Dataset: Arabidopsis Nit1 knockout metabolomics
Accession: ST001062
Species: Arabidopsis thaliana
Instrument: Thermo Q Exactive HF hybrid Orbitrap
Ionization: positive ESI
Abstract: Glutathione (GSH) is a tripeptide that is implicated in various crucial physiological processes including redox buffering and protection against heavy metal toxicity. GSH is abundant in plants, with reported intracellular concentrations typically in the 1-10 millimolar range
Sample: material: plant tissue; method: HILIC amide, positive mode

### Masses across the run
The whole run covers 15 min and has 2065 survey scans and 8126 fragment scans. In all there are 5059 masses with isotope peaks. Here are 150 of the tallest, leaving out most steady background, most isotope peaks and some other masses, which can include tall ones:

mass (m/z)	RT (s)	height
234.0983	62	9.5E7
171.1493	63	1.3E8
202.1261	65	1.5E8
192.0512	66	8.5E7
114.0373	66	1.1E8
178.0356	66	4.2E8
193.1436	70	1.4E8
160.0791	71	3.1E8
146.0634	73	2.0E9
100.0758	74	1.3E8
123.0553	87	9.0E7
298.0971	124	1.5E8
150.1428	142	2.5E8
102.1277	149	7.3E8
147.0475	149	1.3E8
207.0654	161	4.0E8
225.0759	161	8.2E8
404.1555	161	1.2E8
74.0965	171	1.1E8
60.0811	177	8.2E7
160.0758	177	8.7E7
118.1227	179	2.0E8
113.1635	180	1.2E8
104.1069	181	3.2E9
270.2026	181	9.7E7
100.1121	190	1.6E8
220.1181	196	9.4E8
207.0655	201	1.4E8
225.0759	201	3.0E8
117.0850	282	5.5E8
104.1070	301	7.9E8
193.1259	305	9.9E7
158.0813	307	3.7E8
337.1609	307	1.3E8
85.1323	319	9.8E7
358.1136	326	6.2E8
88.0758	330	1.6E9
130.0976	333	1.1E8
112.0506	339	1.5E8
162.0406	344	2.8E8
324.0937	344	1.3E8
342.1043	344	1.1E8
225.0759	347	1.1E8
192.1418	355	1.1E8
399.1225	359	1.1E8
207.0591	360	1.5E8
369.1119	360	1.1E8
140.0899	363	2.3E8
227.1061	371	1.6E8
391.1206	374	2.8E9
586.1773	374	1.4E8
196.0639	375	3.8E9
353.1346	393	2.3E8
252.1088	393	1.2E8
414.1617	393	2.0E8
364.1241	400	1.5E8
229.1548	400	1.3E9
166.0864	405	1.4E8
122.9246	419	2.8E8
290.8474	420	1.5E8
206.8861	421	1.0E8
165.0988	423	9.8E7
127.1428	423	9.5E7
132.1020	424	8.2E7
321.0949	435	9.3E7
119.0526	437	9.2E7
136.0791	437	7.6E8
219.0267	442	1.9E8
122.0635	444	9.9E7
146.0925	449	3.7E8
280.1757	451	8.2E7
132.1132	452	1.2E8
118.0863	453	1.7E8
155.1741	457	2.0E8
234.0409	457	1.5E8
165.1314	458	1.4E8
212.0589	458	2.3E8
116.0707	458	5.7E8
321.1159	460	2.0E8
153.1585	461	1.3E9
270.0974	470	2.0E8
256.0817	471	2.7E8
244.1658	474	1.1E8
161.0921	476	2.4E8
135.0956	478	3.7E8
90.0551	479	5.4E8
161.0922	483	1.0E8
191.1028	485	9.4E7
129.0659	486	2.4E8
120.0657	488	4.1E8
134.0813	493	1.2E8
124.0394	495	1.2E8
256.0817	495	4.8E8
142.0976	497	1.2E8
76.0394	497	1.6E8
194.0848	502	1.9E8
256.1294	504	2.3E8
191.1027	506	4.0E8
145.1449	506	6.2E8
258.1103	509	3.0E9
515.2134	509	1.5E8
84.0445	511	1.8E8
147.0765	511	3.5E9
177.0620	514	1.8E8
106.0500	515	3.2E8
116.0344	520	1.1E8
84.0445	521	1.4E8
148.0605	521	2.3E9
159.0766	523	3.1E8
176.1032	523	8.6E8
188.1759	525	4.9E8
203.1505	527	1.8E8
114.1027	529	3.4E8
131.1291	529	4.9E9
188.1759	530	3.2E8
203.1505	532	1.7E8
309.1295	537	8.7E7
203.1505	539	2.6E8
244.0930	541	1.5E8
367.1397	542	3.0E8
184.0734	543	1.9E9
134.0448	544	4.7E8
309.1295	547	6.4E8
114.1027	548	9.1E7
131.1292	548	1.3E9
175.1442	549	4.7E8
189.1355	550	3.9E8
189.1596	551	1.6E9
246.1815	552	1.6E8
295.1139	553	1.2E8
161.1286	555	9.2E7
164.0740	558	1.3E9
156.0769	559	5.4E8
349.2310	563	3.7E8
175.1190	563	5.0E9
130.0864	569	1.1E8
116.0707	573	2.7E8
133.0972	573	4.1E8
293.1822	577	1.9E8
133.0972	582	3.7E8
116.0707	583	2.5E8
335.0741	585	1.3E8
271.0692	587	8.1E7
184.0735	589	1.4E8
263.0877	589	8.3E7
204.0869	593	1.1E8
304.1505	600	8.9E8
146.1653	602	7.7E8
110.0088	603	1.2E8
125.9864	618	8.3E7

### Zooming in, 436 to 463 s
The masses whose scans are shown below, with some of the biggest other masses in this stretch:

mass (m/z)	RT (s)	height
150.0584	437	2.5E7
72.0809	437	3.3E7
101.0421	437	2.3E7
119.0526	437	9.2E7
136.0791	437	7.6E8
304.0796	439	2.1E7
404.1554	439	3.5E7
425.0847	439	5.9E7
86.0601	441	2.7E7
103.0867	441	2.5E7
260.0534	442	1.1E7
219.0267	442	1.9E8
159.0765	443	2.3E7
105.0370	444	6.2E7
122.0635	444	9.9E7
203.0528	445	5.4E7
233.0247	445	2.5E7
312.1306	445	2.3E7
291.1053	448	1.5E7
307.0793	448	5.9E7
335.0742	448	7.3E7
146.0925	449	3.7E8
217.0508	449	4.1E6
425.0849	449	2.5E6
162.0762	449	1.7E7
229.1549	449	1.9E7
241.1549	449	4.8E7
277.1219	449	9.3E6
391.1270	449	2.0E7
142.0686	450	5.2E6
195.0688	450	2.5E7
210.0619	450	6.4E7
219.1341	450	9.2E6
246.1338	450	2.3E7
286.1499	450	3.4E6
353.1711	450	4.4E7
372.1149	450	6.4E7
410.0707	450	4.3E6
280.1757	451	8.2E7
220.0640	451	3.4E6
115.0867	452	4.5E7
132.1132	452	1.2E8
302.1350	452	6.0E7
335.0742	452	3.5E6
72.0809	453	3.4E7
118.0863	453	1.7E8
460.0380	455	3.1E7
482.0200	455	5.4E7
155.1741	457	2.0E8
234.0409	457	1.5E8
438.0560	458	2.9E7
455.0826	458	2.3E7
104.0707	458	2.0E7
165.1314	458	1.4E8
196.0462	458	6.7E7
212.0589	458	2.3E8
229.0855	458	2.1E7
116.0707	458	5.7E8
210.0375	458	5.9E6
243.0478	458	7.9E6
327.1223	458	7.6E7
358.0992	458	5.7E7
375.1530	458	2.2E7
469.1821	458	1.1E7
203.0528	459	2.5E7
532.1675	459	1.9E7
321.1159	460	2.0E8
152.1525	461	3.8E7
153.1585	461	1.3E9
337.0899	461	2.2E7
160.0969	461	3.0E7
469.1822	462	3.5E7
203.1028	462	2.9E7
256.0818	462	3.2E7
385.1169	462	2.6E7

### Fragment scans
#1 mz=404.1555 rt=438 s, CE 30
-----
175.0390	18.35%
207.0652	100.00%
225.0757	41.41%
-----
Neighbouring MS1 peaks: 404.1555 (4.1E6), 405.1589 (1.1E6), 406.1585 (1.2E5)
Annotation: Tentatively Sinapic acid O-glucoside, COc1cc(C=CC(=O)O)cc(OC)c1OC1OC(CO)C(O)C(O)C1O or a related isomer (C17H22O10, [M+NH4]+).
Structure candidates for C17H22O10 [M+NH4]+, most likely first: 0.26 Sinapic acid O-glucoside, COc1cc(C=CC(=O)O)cc(OC)c1OC1OC(CO)C(O)C(O)C1O | 0.26 Sinapoylhexoside, COc1cc(C=CC(=O)OC2OC(CO)C(O)C(O)C2O)cc(OC)c1O | 0.48 other
Peak assignments: 225.0757 C11H13O5+ (C6H13NO5 lost) | 207.0652 C11H11O4+ (C6H15NO6 lost) | 175.0390 C10H7O3+

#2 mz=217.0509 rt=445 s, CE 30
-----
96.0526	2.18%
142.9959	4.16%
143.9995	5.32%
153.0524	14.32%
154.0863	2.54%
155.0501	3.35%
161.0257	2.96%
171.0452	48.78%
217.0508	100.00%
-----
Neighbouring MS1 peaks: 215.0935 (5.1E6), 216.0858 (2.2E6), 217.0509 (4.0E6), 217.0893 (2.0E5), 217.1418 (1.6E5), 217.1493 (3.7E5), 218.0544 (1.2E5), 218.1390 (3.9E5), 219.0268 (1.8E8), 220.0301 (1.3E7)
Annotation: Best ion formula, uncertain: C7H14NaO4S+.
Peak assignments: 217.0508 precursor | 171.0452 C6H12NaO2S+ (CH2O2 lost) | 155.0501 C6H12NaOS+ (CH2O3 lost) | 153.0524 C6H10NaO3+ (CH4OS lost)

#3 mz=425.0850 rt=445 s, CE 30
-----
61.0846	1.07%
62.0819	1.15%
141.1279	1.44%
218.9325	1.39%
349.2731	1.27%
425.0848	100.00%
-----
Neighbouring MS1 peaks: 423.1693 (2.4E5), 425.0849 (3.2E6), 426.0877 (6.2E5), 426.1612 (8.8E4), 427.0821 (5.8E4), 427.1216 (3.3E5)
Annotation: Comes out with scan 1, and together they fit one molecule, C17H22O10, as [M+NH4]+ there and [M+K]+ here. That would make the ion C17H22KO10+.

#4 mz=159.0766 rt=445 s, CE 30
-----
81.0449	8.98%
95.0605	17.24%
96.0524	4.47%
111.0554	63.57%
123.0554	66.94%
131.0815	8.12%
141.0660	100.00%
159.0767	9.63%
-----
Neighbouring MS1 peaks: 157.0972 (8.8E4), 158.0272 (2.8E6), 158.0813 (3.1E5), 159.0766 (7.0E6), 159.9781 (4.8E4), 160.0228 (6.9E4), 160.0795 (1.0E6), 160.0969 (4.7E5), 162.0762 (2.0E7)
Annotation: [M+H]+ of C6H10N2O3, probably 1-(1H-imidazol-4-yl)propane-1,2,3-triol, OCC(O)C(O)c1c[nH]cn1.
Structure candidates for C6H10N2O3 [M+H]+, most likely first: 0.75 1-(1H-imidazol-4-yl)propane-1,2,3-triol, OCC(O)C(O)c1c[nH]cn1 | 0.25 other
Peak assignments: 159.0767 precursor | 141.0660 C6H9N2O2+ (H2O lost) | 131.0815 C5H11N2O2+ (CO lost) | 123.0554 C6H7N2O+ (2 H2O lost) | 111.0554 C5H7N2O+ (CH4O2 lost) | 95.0605 C5H7N2+ (CH2O2 + H2O lost) | 81.0449 C4H5N2+ (C2H6O3 lost)

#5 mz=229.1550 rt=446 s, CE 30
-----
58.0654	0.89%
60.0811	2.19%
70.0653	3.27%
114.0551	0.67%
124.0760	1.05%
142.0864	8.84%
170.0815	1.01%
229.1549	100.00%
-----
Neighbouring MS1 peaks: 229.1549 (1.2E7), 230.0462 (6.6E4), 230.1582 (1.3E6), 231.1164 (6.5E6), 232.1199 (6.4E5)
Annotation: [M]+ of C11H21N2O3, probably Tmap, CC(C(=O)N1CCCC1C(=O)[O-])[N+](C)(C)C. Likely class: Carboxylic acids and derivatives.
Structure candidates for C11H20N2O3 [M]+, most likely first: 0.71 Tmap, CC(C(=O)N1CCCC1C(=O)[O-])[N+](C)(C)C | 0.29 other
Peak assignments: 229.1549 precursor | 170.0815 C8H12NO3+ (C3H9N lost) | 142.0864 C7H12NO2+ (C4H9NO lost) | 124.0760 C7H10NO+ (C4H11NO2 lost) | 114.0551 C5H8NO2+ (C6H13NO lost) | 70.0653 C4H8N+ pyrrolinium (proline/pyrrolidine immonium) | 60.0811 C3H10N+ protonated trimethylamine | 58.0654 C3H8N+ (C8H13NO3 lost)

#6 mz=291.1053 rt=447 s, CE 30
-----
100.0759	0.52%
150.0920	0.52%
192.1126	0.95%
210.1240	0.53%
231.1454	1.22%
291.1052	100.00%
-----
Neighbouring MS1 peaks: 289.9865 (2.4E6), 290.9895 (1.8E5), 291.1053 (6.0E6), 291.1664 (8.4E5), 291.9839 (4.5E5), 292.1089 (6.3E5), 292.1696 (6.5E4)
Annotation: Composition C10H20NaO8+; not identified further. This ion alone may not settle the call.

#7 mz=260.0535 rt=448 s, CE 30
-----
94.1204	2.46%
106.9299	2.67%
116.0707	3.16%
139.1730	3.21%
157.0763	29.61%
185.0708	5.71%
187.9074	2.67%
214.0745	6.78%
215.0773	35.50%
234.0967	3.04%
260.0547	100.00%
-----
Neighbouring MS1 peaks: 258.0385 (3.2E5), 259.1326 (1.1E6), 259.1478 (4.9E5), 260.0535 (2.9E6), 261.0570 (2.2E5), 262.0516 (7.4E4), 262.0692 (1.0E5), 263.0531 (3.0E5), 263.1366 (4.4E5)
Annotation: Best ion formula, uncertain: C6H15NO8P+. A better scan would help confirm this.

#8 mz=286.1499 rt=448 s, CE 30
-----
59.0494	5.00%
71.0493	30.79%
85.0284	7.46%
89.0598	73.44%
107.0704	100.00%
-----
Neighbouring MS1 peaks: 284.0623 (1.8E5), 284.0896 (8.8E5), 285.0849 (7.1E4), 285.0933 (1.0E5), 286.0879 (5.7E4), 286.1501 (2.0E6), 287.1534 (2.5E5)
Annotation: Composition C10H24NO8+; not identified further.
Peak assignments: 107.0704 C4H11O3+ (C6H13NO5 lost) | 89.0598 C4H9O2+ (C6H15NO6 lost) | 85.0284 C4H5O2+ | 71.0493 C4H7O+ | 59.0494 C3H7O+

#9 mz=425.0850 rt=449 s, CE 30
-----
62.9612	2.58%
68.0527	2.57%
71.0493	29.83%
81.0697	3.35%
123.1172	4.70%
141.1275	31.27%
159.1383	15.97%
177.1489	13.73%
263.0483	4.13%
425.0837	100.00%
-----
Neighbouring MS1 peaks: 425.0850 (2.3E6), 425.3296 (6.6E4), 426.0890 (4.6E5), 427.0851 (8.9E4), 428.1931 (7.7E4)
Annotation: Tentatively Sinapic acid O-glucoside, COc1cc(C=CC(=O)O)cc(OC)c1OC1OC(CO)C(O)C(O)C1O or a related isomer (C17H22O10, [M+K]+). Likely class: Organooxygen compounds. This ion alone may not settle the call.
Peak assignments: 425.0837 precursor | 159.1383 C9H19O2+ | 141.1275 C9H17O+ | 123.1172 C9H15+ | 81.0697 C6H9+ | 71.0493 C4H7O+

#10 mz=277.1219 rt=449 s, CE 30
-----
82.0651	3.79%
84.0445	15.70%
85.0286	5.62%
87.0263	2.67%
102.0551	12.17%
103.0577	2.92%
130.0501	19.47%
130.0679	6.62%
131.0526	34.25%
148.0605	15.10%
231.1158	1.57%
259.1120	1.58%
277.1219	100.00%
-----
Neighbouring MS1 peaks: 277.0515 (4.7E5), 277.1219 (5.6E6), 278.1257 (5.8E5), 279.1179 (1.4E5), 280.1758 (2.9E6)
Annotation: Likely formula C11H20N2O4S ([M+H]+, ion C11H21N2O4S+). Likely class: Carboxylic acids and derivatives.
Peak assignments: 277.1219 precursor | 259.1120 C11H19N2O3S+ (H2O lost) | 231.1158 C10H19N2O2S+ (CH2O2 lost) | 148.0605 C5H10NO4+ (C6H11NS lost) | 131.0526 C6H11OS+ (C5H10N2O3 lost) | 130.0679 C6H12NS+ (C5H9NO4 lost) | 130.0501 C5H8NO3+ (C6H13NOS lost) | 102.0551 C4H8NO2+ (C7H13NO2S lost) | 87.0263 C4H7S+ (C7H14N2O4 lost) | 85.0286 C4H5O2+ (C7H16N2O2S lost) | 84.0445 C4H6NO+ (C7H15NO3S lost) | 82.0651 C5H8N+ (C6H13NO4S lost)

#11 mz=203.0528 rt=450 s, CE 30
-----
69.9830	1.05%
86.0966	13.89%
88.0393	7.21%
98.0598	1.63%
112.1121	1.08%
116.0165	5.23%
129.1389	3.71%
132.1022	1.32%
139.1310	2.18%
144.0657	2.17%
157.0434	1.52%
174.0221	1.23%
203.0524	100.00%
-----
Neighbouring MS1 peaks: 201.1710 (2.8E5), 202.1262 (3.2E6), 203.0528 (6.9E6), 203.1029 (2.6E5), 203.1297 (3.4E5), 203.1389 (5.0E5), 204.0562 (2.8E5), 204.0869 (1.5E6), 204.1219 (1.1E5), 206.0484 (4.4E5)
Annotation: Fragments with one fitting formula: 98.0598 C5H8NO+. No confident formula. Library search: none.

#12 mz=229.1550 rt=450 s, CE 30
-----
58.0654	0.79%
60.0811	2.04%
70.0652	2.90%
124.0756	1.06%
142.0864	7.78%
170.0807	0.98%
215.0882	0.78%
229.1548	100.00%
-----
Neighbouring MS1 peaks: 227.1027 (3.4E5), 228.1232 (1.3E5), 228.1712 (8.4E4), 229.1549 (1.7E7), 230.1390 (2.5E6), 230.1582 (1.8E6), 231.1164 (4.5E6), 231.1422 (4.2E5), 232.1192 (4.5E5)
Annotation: [M]+ of C11H21N2O3, probably Tmap, CC(C(=O)N1CCCC1C(=O)[O-])[N+](C)(C)C.
Structure candidates for C11H20N2O3 [M]+, most likely first: 0.70 Tmap, CC(C(=O)N1CCCC1C(=O)[O-])[N+](C)(C)C | 0.30 other
Peak assignments: 229.1548 precursor | 170.0807 C8H12NO3+ (C3H9N lost) | 142.0864 C7H12NO2+ (C4H9NO lost) | 124.0756 C7H10NO+ (C4H11NO2 lost) | 70.0652 C4H8N+ pyrrolinium (proline/pyrrolidine immonium) | 60.0811 C3H10N+ protonated trimethylamine | 58.0654 C3H8N+ (C8H13NO3 lost)

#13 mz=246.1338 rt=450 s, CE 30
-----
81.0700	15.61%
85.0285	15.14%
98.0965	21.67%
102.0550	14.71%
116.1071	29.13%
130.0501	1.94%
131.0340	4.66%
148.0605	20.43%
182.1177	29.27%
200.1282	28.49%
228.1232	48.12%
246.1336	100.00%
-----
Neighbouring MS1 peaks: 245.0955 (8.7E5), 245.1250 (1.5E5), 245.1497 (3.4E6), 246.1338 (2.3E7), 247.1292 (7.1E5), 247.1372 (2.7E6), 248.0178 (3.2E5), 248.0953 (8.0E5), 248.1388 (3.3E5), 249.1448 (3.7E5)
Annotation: Likely formula C11H19NO5 ([M+H]+, ion C11H20NO5+).
Peak assignments: 246.1336 precursor | 228.1232 C11H18NO4+ (H2O lost) | 200.1282 C10H18NO3+ (CH2O2 lost) | 182.1177 C10H16NO2+ (CH2O2 + H2O lost) | 148.0605 C5H10NO4+ (C6H10O lost) | 131.0340 C5H7O4+ (C6H13NO lost) | 130.0501 C5H8NO3+ (C6H12O2 lost) | 116.1071 C6H14NO+ (C5H6O4 lost) | 102.0550 C4H8NO2+ (C7H12O3 lost) | 98.0965 C6H12N+ (C5H8O5 lost) | 85.0285 C4H5O2+ (C7H15NO3 lost) | 81.0700 C6H9+ (C5H11NO5 lost)

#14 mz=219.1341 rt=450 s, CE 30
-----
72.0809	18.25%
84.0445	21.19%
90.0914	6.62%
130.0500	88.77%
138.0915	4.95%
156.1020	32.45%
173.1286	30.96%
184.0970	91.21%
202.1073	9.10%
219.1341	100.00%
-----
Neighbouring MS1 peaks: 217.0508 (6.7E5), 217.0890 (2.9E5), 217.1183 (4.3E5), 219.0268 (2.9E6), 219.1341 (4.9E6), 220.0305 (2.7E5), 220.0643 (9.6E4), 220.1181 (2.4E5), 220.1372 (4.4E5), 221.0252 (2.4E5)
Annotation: Likely formula C9H18N2O4 ([M+H]+, ion C9H19N2O4+). Likely class: Carboxylic acids and derivatives.
Peak assignments: 219.1341 precursor | 202.1073 C9H16NO4+ (NH3 lost) | 184.0970 C9H14NO3+ (H2O + NH3 lost) | 173.1286 C8H17N2O2+ (CH2O2 lost) | 156.1020 C8H14NO2+ (CH5NO2 lost) | 138.0915 C8H12NO+ | 130.0500 C5H8NO3+ (C4H11NO lost) | 90.0914 C4H12NO+ (C5H7NO3 lost) | 84.0445 C4H6NO+ (C5H13NO3 lost) | 72.0809 C4H10N+ (C5H9NO4 lost)

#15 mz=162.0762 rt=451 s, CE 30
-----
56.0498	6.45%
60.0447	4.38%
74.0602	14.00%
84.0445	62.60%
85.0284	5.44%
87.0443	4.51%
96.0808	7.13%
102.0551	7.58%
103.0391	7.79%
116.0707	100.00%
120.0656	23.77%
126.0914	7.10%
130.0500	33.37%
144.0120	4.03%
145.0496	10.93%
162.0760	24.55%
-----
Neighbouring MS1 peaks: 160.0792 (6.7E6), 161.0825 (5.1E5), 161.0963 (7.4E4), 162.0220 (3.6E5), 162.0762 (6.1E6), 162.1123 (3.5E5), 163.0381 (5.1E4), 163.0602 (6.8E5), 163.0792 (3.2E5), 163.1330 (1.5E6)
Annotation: [M+H]+ of C6H11NO4, probably Glutamic acid gamma methyl ester, COC(=O)CCC(N)C(=O)O. Likely class: Carboxylic acids and derivatives.
Structure candidates for C6H11NO4 [M+H]+, most likely first: 0.83 Glutamic acid gamma methyl ester, COC(=O)CCC(N)C(=O)O | 0.17 other
Peak assignments: 162.0760 precursor | 145.0496 C6H9O4+ (NH3 lost) | 130.0500 C5H8NO3+ (CH4O lost) | 120.0656 C4H10NO3+ (C2H2O lost) | 116.0707 C5H10NO2+ (CH2O2 lost) | 103.0391 C4H7O3+ (C2H5NO lost) | 102.0551 C4H8NO2+ (piece *CCC(N)C(=O)O) | 87.0443 C4H7O2+ (piece *CCC(=O)OC) | 85.0284 C4H5O2+ (C2H7NO2 lost) | 84.0445 C4H6NO+ (C2H6O3 lost) | 74.0602 C3H8NO+ (C3H4O3 lost) | 60.0447 C2H6NO+ (C4H6O3 lost) | 56.0498 C3H6N+ (C3H6O4 lost)

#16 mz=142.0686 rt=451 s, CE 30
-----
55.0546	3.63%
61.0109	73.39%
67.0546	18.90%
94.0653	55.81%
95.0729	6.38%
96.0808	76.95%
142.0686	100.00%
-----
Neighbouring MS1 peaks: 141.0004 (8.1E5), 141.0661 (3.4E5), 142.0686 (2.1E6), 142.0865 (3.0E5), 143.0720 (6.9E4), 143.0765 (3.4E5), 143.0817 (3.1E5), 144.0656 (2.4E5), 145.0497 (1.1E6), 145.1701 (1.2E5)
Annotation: Composition C7H12NS+; not identified further.
Peak assignments: 142.0686 precursor | 96.0808 C6H10N+ (CH2S lost) | 94.0653 C6H8N+ (CH4S lost) | 67.0546 C5H7+ (C2H5NS lost) | 61.0109 C2H5S+ (C5H7N lost) | 55.0546 C4H7+ (C3H5NS lost)

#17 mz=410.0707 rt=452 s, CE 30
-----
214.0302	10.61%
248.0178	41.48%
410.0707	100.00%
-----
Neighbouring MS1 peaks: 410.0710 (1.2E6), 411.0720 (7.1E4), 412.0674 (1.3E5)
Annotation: Likely formula C13H25NO7S2 ([M+K]+, ion C13H25KNO7S2+). This ion alone may not settle the call.
Peak assignments: 410.0707 precursor | 248.0178 C7H15KNO2S2+ (C6H10O5 lost) | 214.0302 C7H13KNO2S+ (C6H12O5S lost)

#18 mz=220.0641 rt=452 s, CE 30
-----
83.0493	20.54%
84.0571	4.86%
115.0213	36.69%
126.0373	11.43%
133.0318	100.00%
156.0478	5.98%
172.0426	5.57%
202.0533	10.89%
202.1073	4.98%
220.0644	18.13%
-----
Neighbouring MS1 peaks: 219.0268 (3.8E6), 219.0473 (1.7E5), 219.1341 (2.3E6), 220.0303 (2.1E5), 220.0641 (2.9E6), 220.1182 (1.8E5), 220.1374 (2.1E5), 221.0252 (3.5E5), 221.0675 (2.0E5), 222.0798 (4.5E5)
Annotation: Composition C8H14NO4S+; not identified further.
Peak assignments: 220.0644 precursor | 202.0533 C8H12NO3S+ (H2O lost) | 172.0426 C7H10NO2S+ (CH4O2 lost) | 156.0478 C7H10NOS+ (CH2O2 + H2O lost) | 133.0318 C5H9O2S+ (C3H5NO2 lost) | 126.0373 C6H8NS+ (C2H6O4 lost) | 115.0213 C5H7OS+ (C3H7NO3 lost) | 83.0493 C5H7O+ (C3H7NO3S lost)

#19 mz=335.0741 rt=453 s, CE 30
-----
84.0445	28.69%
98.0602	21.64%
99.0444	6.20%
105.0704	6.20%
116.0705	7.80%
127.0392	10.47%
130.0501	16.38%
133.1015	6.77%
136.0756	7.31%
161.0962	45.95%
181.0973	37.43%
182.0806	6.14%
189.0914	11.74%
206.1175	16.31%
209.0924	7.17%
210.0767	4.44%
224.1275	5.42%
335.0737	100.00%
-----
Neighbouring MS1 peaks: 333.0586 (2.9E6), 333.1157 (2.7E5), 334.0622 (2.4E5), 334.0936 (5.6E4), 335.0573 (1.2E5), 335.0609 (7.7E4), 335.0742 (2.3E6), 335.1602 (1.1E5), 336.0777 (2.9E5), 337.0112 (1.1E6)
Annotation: Best ion formula, uncertain: C11H20KO9+. This ion alone may not settle the call.

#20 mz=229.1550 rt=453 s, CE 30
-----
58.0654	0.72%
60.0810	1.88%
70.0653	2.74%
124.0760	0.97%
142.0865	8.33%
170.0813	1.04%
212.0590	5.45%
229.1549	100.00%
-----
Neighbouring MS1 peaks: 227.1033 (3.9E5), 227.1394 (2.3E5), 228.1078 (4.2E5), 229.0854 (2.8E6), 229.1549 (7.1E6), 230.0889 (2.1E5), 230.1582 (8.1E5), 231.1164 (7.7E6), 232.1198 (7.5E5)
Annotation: [M]+ of C11H21N2O3; best candidate, uncertain: Tmap, CC(C(=O)N1CCCC1C(=O)[O-])[N+](C)(C)C. Likely class: Carboxylic acids and derivatives.
Structure candidates for C11H20N2O3 [M]+, most likely first: 0.68 Tmap, CC(C(=O)N1CCCC1C(=O)[O-])[N+](C)(C)C | 0.32 other
Peak assignments: 229.1549 precursor | 170.0813 C8H12NO3+ (C3H9N lost) | 142.0865 C7H12NO2+ (C4H9NO lost) | 124.0760 C7H10NO+ (C4H11NO2 lost) | 70.0653 C4H8N+ (C7H13NO3 lost) | 60.0810 C3H10N+ (C8H11NO3 lost) | 58.0654 C3H8N+ (C8H13NO3 lost)

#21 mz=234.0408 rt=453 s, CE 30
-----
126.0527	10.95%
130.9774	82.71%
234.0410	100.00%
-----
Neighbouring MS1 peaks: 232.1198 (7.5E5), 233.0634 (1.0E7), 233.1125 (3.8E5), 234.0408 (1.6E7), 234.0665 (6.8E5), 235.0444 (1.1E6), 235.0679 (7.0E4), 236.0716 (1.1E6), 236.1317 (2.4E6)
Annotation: Best ion formula, uncertain: C6H13NNaO5S+.
Structure candidates for C6H13NO5S [M+Na]+, most likely first: 0.15 C[N+](C)(CCS(=O)(=O)O)CC(=O)[O-] (in silico) | 0.85 other
Peak assignments: 234.0410 precursor | 130.9774 C2H4NaO3S+ (C4H9NO2 lost) | 126.0527 C4H9NNaO2+ (C2H4O3S lost)

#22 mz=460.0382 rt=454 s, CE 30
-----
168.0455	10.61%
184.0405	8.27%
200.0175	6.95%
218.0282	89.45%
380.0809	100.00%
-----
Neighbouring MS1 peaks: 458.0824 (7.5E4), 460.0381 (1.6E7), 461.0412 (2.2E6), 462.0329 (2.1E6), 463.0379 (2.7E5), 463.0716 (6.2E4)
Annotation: [M+Na]+ of C12H23NO10S3, probably Glucoraphanin, C[S+]([O-])CCCCC(=NOS(=O)(=O)O)SC1OC(CO)C(O)C(O)C1O.
Structure candidates for C12H23NO10S3 [M+Na]+, most likely first: 0.82 Glucoraphanin, C[S+]([O-])CCCCC(=NOS(=O)(=O)O)SC1OC(CO)C(O)C(O)C1O | 0.18 other
Peak assignments: 380.0809 C12H23NNaO7S2+ (SO3 lost) | 184.0405 C6H11NNaO2S+

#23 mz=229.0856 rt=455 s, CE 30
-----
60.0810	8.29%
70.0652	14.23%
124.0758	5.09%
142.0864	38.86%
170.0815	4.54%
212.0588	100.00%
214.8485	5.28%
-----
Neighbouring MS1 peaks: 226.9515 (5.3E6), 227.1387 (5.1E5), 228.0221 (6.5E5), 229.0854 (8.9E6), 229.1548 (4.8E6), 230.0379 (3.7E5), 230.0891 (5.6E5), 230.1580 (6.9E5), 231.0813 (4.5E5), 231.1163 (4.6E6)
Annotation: Elutes with scan 21, and together they fit one molecule, C6H13NO5S, as [M+Na]+ there and [M+NH4]+ here. Without that clue: Mass differences fit NH3 to 212.0588. Fragments with one fitting formula: 124.0758 C7H10NO+, 70.0652 C4H8N+, 60.0810 C3H10N+. No confident formula. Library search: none.

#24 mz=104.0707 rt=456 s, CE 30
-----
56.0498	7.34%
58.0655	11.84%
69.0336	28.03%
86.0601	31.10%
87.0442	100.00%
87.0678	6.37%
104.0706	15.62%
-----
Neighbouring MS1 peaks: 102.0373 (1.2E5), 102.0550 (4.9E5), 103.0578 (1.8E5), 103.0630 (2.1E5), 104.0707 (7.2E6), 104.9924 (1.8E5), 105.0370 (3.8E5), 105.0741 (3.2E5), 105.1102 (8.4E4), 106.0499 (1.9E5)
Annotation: [M+H]+ of C4H9NO2, probably gamma-Aminobutyric acid, NCCCC(=O)O.
Structure candidates for C4H9NO2 [M+H]+, most likely first: 0.75 gamma-Aminobutyric acid, NCCCC(=O)O | 0.25 other
Peak assignments: 104.0706 precursor | 87.0442 C4H7O2+ (NH3 lost) | 86.0601 C4H8NO+ (H2O lost) | 69.0336 C4H5O+ (H2O + NH3 lost) | 58.0655 C3H8N+ (CH2O2 lost) | 56.0498 C3H6N+ (CH4O2 lost)

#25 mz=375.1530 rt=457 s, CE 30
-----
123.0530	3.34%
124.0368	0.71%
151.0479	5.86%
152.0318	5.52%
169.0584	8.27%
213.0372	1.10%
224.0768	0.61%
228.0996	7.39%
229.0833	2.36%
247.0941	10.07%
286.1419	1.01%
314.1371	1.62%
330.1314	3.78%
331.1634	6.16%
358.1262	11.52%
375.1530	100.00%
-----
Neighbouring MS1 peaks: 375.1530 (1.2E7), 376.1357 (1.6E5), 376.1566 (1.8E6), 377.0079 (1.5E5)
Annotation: Likely formula C17H24N2O6 ([M+Na]+, ion C17H24N2NaO6+). Likely class: Carboxylic acids and derivatives.
Peak assignments: 375.1530 precursor | 358.1262 C17H21NNaO6+ (NH3 lost) | 331.1634 C16H24N2NaO4+ (CO2 lost) | 330.1314 C16H21NNaO5+ (CH3NO lost) | 314.1371 C16H21NNaO4+ (CH3NO2 lost) | 286.1419 C15H21NNaO3+ (C2H3NO3 lost) | 247.0941 C12H16NaO4+ (C5H8N2O2 lost) | 229.0833 C12H14NaO3+ (C5H10N2O3 lost) | 228.0996 C12H15NNaO2+ (C5H9NO4 lost) | 213.0372 C7H10NaO6+ (C10H14N2 lost) | 169.0584 C5H10N2NaO3+ | 152.0318 C5H7NNaO3+ | 151.0479 C5H8N2NaO2+ | 124.0368 C4H7NNaO2+ | 123.0530 C4H8N2NaO+

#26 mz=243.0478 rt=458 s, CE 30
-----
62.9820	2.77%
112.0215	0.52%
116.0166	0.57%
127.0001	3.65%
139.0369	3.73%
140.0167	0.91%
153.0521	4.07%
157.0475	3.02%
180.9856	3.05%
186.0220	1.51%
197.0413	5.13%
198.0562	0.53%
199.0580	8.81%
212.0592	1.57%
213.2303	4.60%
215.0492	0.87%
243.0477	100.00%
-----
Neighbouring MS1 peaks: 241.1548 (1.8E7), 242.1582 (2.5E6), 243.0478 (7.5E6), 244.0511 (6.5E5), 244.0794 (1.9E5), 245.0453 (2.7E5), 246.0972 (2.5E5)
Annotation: Likely formula C8H12O7 ([M+Na]+, ion C8H12NaO7+).
Peak assignments: 243.0477 precursor | 199.0580 C7H12NaO5+ (CO2 lost) | 197.0413 C7H10NaO5+ (CH2O2 lost) | 157.0475 C5H10NaO4+ (C3H2O3 lost) | 153.0521 C6H10NaO3+ (C2H2O4 lost) | 139.0369 C5H8NaO3+ (C3H4O4 lost) | 127.0001 C3H4NaO4+ (C5H8O3 lost)

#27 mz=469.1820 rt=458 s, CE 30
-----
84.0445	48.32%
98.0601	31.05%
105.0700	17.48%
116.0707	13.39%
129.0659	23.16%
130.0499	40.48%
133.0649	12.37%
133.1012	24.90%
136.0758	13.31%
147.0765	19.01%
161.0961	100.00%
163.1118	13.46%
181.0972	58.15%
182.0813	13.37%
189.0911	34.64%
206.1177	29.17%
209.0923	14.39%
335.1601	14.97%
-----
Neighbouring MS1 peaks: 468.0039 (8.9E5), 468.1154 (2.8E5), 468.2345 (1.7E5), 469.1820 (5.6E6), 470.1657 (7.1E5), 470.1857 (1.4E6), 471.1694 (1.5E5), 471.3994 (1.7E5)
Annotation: Likely formula C21H28N2O10 ([M+H]+, ion C21H29N2O10+).
Peak assignments: 335.1601 C17H23N2O5+ (C4H6O5 lost) | 209.0923 C10H13N2O3+ | 206.1177 C12H16NO2+ | 189.0911 C12H13O2+ | 182.0813 C9H12NO3+ | 181.0972 C9H13N2O2+ | 163.1118 C11H15O+ | 161.0961 C11H13O+ | 147.0765 C5H11N2O3+ | 136.0758 C8H10NO+ | 133.1012 C10H13+ | 133.0649 C9H9O+ | 130.0499 C5H8NO3+ | 129.0659 C5H9N2O2+ | 116.0707 C5H10NO2+ | 105.0700 C8H9+ | 98.0601 C5H8NO+ | 84.0445 C4H6NO+

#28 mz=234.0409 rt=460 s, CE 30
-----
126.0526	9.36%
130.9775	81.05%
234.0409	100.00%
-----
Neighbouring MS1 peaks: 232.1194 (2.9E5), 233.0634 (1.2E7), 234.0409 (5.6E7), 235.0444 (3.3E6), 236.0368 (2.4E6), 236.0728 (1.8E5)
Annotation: Best ion formula, uncertain: C6H13NNaO5S+.
Structure candidates for C6H13NO5S [M+Na]+, most likely first: 0.15 C[N+](C)(CCS(=O)(=O)O)CC(=O)[O-] (in silico) | 0.85 other
Peak assignments: 234.0409 precursor | 130.9775 C2H4NaO3S+ (C4H9NO2 lost) | 126.0526 C4H9NNaO2+ (C2H4O3S lost)

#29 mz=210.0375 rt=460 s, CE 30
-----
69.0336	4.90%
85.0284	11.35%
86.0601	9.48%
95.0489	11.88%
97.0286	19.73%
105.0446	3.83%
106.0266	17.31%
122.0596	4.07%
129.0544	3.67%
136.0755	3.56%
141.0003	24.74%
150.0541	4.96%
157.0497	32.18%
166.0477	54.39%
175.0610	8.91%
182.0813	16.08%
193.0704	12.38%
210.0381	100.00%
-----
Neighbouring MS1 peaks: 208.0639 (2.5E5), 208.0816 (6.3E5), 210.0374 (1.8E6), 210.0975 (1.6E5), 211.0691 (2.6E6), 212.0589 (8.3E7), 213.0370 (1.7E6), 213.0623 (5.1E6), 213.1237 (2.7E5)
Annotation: Likely formula C7H9NO5 ([M+Na]+, ion C7H9NNaO5+). A better scan would help confirm this.
Peak assignments: 210.0381 precursor | 166.0477 C6H9NNaO3+ (CO2 lost) | 157.0497 C7H9O4+ (NNaO lost) | 129.0544 C6H9O3+ (CNNaO2 lost) | 106.0266 C4H5NNaO+ (C3H4O4 lost) | 97.0286 C5H5O2+ (C2H4NNaO3 lost) | 95.0489 C6H7O+ (CH2NNaO4 lost) | 86.0601 C4H8NO+ (C3HNaO4 lost) | 85.0284 C4H5O2+ (C3H4NNaO3 lost) | 69.0336 C4H5O+ (C3H4NNaO4 lost)

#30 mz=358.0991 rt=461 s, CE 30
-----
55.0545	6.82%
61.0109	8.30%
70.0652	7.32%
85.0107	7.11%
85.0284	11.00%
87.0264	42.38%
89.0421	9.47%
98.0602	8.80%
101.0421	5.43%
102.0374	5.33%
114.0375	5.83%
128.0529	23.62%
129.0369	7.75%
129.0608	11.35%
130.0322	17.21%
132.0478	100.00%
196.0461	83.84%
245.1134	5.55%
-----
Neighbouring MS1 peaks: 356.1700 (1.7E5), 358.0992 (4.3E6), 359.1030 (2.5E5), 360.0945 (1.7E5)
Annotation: Tentatively CS(=O)CCCCC(=NO)SC1OC(CO)C(O)C(O)C1O or a related isomer (C12H23NO7S2, [M+H]+). Likely class: Organooxygen compounds.
Structure candidates for C12H23NO7S2 [M+H]+, most likely first: 0.40 CS(=O)CCCCC(=NO)SC1OC(CO)C(O)C(O)C1O | 0.60 other
Peak assignments: 196.0461 C6H14NO2S2+ (C6H10O5 lost) | 132.0478 C5H10NOS+ | 130.0322 C5H8NOS+ | 129.0369 C6H9OS+ | 128.0529 C6H10NS+ | 114.0375 C5H8NS+ | 102.0374 C4H8NS+ | 101.0421 C5H9S+ | 98.0602 C5H8NO+ | 89.0421 C4H9S+ | 87.0264 C4H7S+ | 85.0284 C4H5O2+ | 85.0107 C4H5S+ | 70.0652 C4H8N+ | 61.0109 C2H5S+ | 55.0545 C4H7+

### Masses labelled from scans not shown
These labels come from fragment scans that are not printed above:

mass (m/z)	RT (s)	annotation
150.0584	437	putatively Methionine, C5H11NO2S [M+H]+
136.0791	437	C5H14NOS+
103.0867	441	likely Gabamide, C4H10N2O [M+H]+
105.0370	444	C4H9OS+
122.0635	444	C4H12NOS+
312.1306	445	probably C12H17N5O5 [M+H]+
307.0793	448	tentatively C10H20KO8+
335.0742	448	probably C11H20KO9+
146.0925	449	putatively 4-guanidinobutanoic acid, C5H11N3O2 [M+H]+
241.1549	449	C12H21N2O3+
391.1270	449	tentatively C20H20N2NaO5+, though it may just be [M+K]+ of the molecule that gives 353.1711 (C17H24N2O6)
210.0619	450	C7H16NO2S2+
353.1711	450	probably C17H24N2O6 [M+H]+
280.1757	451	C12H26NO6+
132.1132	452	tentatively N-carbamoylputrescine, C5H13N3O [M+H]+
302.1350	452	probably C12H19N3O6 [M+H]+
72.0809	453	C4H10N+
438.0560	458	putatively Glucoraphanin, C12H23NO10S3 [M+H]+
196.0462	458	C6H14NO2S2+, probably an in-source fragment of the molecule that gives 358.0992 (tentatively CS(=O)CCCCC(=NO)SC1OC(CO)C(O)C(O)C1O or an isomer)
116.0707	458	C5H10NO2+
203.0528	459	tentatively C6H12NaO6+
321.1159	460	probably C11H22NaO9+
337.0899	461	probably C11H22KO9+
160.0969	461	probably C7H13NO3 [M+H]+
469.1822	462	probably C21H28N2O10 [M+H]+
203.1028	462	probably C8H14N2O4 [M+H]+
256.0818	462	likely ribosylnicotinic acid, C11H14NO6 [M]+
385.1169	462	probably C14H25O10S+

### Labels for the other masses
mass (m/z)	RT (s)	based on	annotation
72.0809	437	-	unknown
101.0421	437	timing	probably [M+H-H2O]+ of the molecule that gives 136.0791 (C5H10OS)
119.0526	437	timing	probably [M+H]+ of the molecule that gives 136.0791 (C5H10OS)
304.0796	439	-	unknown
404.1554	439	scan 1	tentatively Sinapic acid O-glucoside or an isomer, C17H22O10 [M+NH4]+
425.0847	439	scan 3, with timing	probably [M+K]+ of the molecule that gives 404.1554 (tentatively Sinapic acid O-glucoside or an isomer)
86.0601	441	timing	probably [M+H-NH3]+ of the molecule that gives 103.0867 (likely Gabamide)
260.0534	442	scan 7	tentatively C6H15NO8P+
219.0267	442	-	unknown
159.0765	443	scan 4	likely 1-(1H-imidazol-4-yl)propane-1,2,3-triol, C6H10N2O3 [M+H]+
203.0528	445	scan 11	unknown
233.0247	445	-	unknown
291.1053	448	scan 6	probably C10H20NaO8+
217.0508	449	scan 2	tentatively C7H14NaO4S+
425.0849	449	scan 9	tentatively Sinapic acid O-glucoside or an isomer, C17H22O10 [M+K]+
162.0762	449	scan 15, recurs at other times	likely Glutamic acid gamma methyl ester, C6H11NO4 [M+H]+ (perhaps background, or a peak's tail)
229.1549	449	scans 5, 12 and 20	likely Tmap, C11H21N2O3 [M]+
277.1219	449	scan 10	probably C11H20N2O4S [M+H]+
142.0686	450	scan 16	C7H12NS+
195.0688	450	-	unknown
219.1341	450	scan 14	probably C9H18N2O4 [M+H]+
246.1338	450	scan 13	probably C11H19NO5 [M+H]+
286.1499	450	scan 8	C10H24NO8+
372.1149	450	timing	probably [M+H]+ of the molecule that gives 410.0707 (C13H25NO7S2)
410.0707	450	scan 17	probably C13H25NO7S2 [M+K]+
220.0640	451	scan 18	C8H14NO4S+
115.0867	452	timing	probably [M+H-NH3]+ of the molecule that gives 132.1132 (tentatively N-carbamoylputrescine)
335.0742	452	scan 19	tentatively C11H20KO9+
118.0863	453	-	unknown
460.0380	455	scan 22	likely Glucoraphanin, C12H23NO10S3 [M+Na]+
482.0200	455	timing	probably [M+2Na-H]+ of the molecule that gives 460.0380 (likely Glucoraphanin)
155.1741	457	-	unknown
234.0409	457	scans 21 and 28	tentatively C6H13NNaO5S+
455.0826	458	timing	probably [M+NH4]+ of the molecule that gives 438.0560 (putatively Glucoraphanin)
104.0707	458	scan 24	likely gamma-Aminobutyric acid, C4H9NO2 [M+H]+
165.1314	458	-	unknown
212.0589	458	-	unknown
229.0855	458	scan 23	unknown
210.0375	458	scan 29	probably C7H9NO5 [M+Na]+
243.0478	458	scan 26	probably C8H12O7 [M+Na]+
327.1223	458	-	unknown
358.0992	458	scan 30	tentatively CS(=O)CCCCC(=NO)SC1OC(CO)C(O)C(O)C1O or an isomer, C12H23NO7S2 [M+H]+
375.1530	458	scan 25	probably C17H24N2O6 [M+Na]+
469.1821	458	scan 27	probably C21H28N2O10 [M+H]+
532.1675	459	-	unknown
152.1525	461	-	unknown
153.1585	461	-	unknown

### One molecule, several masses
- At 437 s, 3 masses probably come from one molecule, C5H10OS: 136.0791 [M+NH4]+, 119.0526 [M+H]+ and 101.0421 [M+H-H2O]+.
- At 439 s, 2 masses probably come from one molecule, tentatively Sinapic acid O-glucoside or an isomer (C17H22O10): 404.1554 [M+NH4]+ and 425.0847 [M+K]+.
- At 441 s, 2 masses probably come from one molecule, likely Gabamide (C4H10N2O): 103.0867 [M+H]+ and 86.0601 [M+H-NH3]+.
- At 450 s, 2 masses probably come from one molecule, C13H25NO7S2: 410.0707 [M+K]+ and 372.1149 [M+H]+.
- At 452 s, 2 masses probably come from one molecule, tentatively N-carbamoylputrescine (C5H13N3O): 132.1132 [M+H]+ and 115.0867 [M+H-NH3]+.
- At 455 s, 2 masses probably come from one molecule, likely Glucoraphanin (C12H23NO10S3): 460.0380 [M+Na]+ and 482.0200 [M+2Na-H]+.
- At 458 s, 2 masses probably come from one molecule, putatively Glucoraphanin (C12H23NO10S3): 438.0560 [M+H]+ and 455.0826 [M+NH4]+.
- At 458 s, 2 masses probably come from one molecule, tentatively CS(=O)CCCCC(=NO)SC1OC(CO)C(O)C(O)C1O or an isomer (C12H23NO7S2): 358.0992 [M+H]+ and 196.0462 fragment.